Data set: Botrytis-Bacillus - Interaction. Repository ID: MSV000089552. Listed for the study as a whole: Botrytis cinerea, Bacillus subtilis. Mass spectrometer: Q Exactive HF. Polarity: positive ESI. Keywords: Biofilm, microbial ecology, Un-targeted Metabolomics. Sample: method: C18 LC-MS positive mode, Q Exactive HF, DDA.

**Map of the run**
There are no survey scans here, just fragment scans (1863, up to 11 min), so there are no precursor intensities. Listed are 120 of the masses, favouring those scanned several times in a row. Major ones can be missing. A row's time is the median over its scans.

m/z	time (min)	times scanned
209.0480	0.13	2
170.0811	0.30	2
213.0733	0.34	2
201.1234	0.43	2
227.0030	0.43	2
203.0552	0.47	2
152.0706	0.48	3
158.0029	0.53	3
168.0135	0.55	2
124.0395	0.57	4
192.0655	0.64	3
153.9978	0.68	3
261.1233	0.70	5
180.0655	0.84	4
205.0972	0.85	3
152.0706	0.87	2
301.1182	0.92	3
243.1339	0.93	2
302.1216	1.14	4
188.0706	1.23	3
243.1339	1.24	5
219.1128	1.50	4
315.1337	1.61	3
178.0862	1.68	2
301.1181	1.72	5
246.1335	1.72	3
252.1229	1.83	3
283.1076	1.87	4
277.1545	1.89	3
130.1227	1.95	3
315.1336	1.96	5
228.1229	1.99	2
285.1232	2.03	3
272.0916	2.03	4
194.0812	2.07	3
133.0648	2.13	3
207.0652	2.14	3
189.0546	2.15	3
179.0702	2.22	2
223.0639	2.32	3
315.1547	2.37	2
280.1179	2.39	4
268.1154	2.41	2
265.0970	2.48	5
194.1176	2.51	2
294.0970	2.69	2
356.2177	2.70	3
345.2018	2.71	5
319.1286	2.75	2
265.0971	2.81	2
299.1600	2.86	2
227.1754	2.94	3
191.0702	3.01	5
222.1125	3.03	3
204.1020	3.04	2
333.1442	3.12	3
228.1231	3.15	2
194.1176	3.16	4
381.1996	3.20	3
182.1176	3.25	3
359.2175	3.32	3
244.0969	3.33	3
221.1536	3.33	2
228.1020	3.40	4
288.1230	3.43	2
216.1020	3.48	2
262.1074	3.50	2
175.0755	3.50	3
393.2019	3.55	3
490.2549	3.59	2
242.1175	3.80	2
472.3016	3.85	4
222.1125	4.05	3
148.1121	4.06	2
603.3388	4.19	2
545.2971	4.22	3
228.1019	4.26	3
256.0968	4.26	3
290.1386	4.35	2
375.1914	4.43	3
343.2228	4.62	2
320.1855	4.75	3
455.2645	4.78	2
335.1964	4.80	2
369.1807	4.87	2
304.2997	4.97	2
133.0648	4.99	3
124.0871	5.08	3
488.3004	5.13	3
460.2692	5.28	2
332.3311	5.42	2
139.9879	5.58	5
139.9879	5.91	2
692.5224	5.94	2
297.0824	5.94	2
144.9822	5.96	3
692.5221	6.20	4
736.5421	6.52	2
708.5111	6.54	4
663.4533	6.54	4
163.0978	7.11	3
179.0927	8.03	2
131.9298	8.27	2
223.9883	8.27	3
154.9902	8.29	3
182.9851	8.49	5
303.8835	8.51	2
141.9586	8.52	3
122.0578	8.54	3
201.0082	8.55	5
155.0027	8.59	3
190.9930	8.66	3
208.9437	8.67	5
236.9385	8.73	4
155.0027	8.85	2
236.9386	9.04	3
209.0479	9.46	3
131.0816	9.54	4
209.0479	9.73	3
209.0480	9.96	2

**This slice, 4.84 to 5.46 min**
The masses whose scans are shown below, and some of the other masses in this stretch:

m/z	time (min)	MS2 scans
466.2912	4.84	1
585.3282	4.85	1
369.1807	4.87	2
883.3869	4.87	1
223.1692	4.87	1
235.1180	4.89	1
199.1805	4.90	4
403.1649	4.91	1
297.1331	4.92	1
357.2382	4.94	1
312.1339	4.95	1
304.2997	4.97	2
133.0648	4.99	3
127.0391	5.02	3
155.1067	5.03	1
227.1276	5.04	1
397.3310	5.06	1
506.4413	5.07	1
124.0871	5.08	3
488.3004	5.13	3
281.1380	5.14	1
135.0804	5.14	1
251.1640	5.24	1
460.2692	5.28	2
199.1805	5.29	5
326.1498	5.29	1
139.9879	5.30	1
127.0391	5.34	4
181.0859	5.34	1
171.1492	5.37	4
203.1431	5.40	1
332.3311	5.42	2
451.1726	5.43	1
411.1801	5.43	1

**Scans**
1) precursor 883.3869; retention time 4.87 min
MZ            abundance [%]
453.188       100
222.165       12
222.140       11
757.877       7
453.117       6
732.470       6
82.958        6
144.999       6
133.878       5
Best ion formula, uncertain: C48H60NaO14+. Confidence 0.88.
Peak assignments:
- 222.140 = C17H18+•
- 453.117 = C22H22NaO9+
- 453.188 = C24H30NaO7+

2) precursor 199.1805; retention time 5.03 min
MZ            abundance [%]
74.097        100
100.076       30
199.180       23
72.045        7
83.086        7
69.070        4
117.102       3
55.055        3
Ion C11H23N2O+, likely [M+H]+ of C11H22N2O; structure open. Confidence 0.96.
Peak assignments:
- 69.070 = C5H9+ loss of C6H14N2O
- 72.045 = C3H6NO+ loss of C8H17N
- 74.097 = C4H12N+ loss of C7H11NO
- 83.086 = C6H11+ loss of C5H12N2O
- 100.076 = C5H10NO+ loss of C6H13N
- 199.180 = precursor
Ranked candidates for C11H22N2O [M+H]+:
- 3-cyclohexyl-1,1-diethylurea, CCN(CC)C(=O)NC1CCCCC1 0.20
- something else 0.80

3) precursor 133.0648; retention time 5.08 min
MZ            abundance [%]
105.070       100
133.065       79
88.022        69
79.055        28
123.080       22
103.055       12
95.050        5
Ion formula C9H9O+; adduct and structure open. Confidence 1.00.
Peak assignments:
- 79.055 = C6H7+ loss of C3H2O
- 95.050 = C6H7O+ loss of C3H2
- 103.055 = C8H7+ loss of CH2O
- 105.070 = C8H9+ loss of CO
- 133.065 = precursor

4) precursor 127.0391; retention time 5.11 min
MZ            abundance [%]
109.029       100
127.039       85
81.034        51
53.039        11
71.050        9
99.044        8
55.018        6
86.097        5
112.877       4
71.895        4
Ion formula C6H7O3+; adduct and structure open. Confidence 1.00.
Peak assignments:
- 53.039 = C4H5+ loss of C2H2O3
- 55.018 = C3H3O+ loss of C3H4O2
- 71.050 = C4H7O+ loss of C2O2
- 81.034 = C5H5O+ loss of CH2O2
- 99.044 = C5H7O2+ loss of CO
- 109.029 = C6H5O2+ loss of H2O
- 127.039 = precursor

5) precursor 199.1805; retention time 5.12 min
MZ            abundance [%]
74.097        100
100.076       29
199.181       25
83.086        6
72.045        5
Ion C11H23N2O+, likely [M+H]+ of C11H22N2O; structure open. Confidence 0.96.
Peak assignments:
- 72.045 = C3H6NO+ loss of C8H17N
- 74.097 = C4H12N+ loss of C7H11NO
- 83.086 = C6H11+ loss of C5H12N2O
- 100.076 = C5H10NO+ loss of C6H13N
- 199.181 = precursor
Ranked candidates for C11H22N2O [M+H]+:
- 3-cyclohexyl-1,1-diethylurea, CCN(CC)C(=O)NC1CCCCC1 0.20
- something else 0.80

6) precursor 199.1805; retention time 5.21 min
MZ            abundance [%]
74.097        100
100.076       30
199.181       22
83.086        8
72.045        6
Ion C11H23N2O+, likely [M+H]+ of C11H22N2O; structure open. Confidence 0.96.
Peak assignments:
- 72.045 = C3H6NO+ loss of C8H17N
- 74.097 = C4H12N+ loss of C7H11NO
- 83.086 = C6H11+ loss of C5H12N2O
- 100.076 = C5H10NO+ loss of C6H13N
- 199.181 = precursor
Ranked candidates for C11H22N2O [M+H]+:
- 3-cyclohexyl-1,1-diethylurea, CCN(CC)C(=O)NC1CCCCC1 0.20
- something else 0.80

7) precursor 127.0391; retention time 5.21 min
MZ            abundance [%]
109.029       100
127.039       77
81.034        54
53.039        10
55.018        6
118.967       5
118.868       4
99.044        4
Ion formula C6H7O3+; adduct and structure open. Confidence 1.00.
Peak assignments:
- 53.039 = C4H5+ loss of C2H2O3
- 55.018 = C3H3O+ loss of C3H4O2
- 81.034 = C5H5O+ loss of CH2O2
- 99.044 = C5H7O2+ loss of CO
- 109.029 = C6H5O2+ loss of H2O
- 127.039 = precursor

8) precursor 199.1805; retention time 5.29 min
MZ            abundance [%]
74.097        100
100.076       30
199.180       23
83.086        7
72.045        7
Ion C11H23N2O+, likely [M+H]+ of C11H22N2O; structure open. Confidence 0.96.
Peak assignments:
- 72.045 = C3H6NO+ loss of C8H17N
- 74.097 = C4H12N+ loss of C7H11NO
- 83.086 = C6H11+ loss of C5H12N2O
- 100.076 = C5H10NO+ loss of C6H13N
- 199.180 = precursor
Ranked candidates for C11H22N2O [M+H]+:
- 3-cyclohexyl-1,1-diethylurea, CCN(CC)C(=O)NC1CCCCC1 0.20
- something else 0.80

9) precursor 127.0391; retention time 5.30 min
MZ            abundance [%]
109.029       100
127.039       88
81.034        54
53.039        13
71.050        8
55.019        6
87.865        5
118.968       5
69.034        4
Ion formula C6H7O3+; adduct and structure open. Confidence 1.00.
Peak assignments:
- 53.039 = C4H5+ loss of C2H2O3
- 55.019 = C3H3O+ loss of C3H4O2
- 69.034 = C4H5O+ loss of C2H2O2
- 71.050 = C4H7O+ loss of C2O2
- 81.034 = C5H5O+ loss of CH2O2
- 109.029 = C6H5O2+ loss of H2O
- 127.039 = precursor

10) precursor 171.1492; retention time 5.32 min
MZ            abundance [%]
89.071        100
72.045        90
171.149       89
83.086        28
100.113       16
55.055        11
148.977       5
Ion C9H19N2O+, likely [M+H]+ of C9H18N2O; structure open. Confidence 0.90.
Peak assignments:
- 55.055 = C4H7+ loss of C5H12N2O
- 72.045 = C3H6NO+ loss of C6H13N
- 83.086 = C6H11+ loss of C3H8N2O
- 89.071 = C3H9N2O+ loss of C6H10
- 100.113 = C6H14N+ loss of C3H5NO
- 171.149 = precursor
Ranked candidates for C9H18N2O [M+H]+:
- 3-Cyclohexyl-1,1-dimethylurea, CN(C)C(=O)NC1CCCCC1 0.28
- something else 0.72

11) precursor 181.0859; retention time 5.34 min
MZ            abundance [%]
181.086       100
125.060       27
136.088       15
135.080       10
Ion C10H13O3+, likely [M+H]+ of C10H12O3; structure open. Confidence 0.95.
Peak assignments:
- 125.060 = C7H9O2+ loss of C3H4O
- 135.080 = C9H11O+ loss of CH2O2
- 136.088 = C9H12O+•
- 181.086 = precursor
Ranked candidates:
- Ethyl 4-methoxybenzoate, CCOC(=O)c1ccc(OC)cc1 as [M+H]+ 0.28
- Guaifenesin, COc1ccccc1OCC(O)CO as [M+H-H2O]+ 0.06
- 6,6-dimethyl-2-prop-2-ynoxy-2H-pyran-5-one, C#CCOC1C=CC(=O)C(C)(C)O1 as [M+H]+ 0.05
- something else 0.61

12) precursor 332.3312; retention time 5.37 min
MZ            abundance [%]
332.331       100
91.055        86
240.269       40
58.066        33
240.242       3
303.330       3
Benzyl-dimethyl-tetradecylammonium, CCCCCCCCCCCCCC[N+](C)(C)Cc1ccccc1 or a close isomer (C23H42N, [M]+). Confidence 0.96.
Peak assignments:
- 58.066 = C3H8N+
- 91.055 = C7H7+
- 240.269 = C16H34N+ loss of C7H8
- 332.331 = precursor

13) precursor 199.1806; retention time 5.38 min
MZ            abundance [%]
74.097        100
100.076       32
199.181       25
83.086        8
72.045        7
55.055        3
Ion C11H23N2O+, likely [M+H]+ of C11H22N2O; structure open. Confidence 0.96.
Peak assignments:
- 72.045 = C3H6NO+ loss of C8H17N
- 74.097 = C4H12N+ loss of C7H11NO
- 83.086 = C6H11+ loss of C5H12N2O
- 100.076 = C5H10NO+ loss of C6H13N
- 199.181 = precursor
Ranked candidates for C11H22N2O [M+H]+:
- 3-cyclohexyl-1,1-diethylurea, CCN(CC)C(=O)NC1CCCCC1 0.20
- something else 0.80

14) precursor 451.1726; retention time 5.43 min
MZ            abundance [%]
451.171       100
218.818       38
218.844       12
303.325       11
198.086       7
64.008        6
Best ion formula, uncertain: C24H28NaO7+. This ion alone may not settle the call.

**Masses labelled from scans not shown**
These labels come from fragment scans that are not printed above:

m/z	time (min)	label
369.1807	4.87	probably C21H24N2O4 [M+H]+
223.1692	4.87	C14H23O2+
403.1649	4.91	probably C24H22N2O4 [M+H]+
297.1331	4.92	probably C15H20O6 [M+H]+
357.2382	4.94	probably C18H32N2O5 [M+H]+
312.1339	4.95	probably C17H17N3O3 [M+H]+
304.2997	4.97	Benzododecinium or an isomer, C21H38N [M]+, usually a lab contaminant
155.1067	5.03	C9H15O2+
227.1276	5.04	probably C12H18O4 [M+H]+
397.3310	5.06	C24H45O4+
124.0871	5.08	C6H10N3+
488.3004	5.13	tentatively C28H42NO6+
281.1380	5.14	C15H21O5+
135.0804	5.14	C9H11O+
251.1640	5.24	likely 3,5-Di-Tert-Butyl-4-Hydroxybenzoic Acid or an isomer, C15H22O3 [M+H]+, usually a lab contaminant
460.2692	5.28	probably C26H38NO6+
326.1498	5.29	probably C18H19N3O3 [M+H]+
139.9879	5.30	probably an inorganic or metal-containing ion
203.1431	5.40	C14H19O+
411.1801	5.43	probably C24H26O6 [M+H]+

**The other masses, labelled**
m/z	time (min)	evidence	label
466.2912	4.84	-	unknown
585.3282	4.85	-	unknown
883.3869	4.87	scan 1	tentatively C48H60NaO14+
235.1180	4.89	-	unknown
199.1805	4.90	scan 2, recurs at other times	probably C11H22N2O [M+H]+ (perhaps background, or a peak's tail)
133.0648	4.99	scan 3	C9H9O+
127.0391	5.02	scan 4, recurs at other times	C6H7O3+ (perhaps background, or a peak's tail)
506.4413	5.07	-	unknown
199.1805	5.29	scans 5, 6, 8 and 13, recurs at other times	probably C11H22N2O [M+H]+ (perhaps background, or a peak's tail)
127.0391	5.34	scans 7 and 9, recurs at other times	C6H7O3+ (perhaps background, or a peak's tail)
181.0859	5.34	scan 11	probably C10H12O3 [M+H]+
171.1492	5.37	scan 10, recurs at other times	probably C9H18N2O [M+H]+ (perhaps background, or a peak's tail)
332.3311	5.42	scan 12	Benzyl-dimethyl-tetradecylammonium or an isomer, C23H42N [M]+, usually a lab contaminant
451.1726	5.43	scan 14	tentatively C24H28NaO7+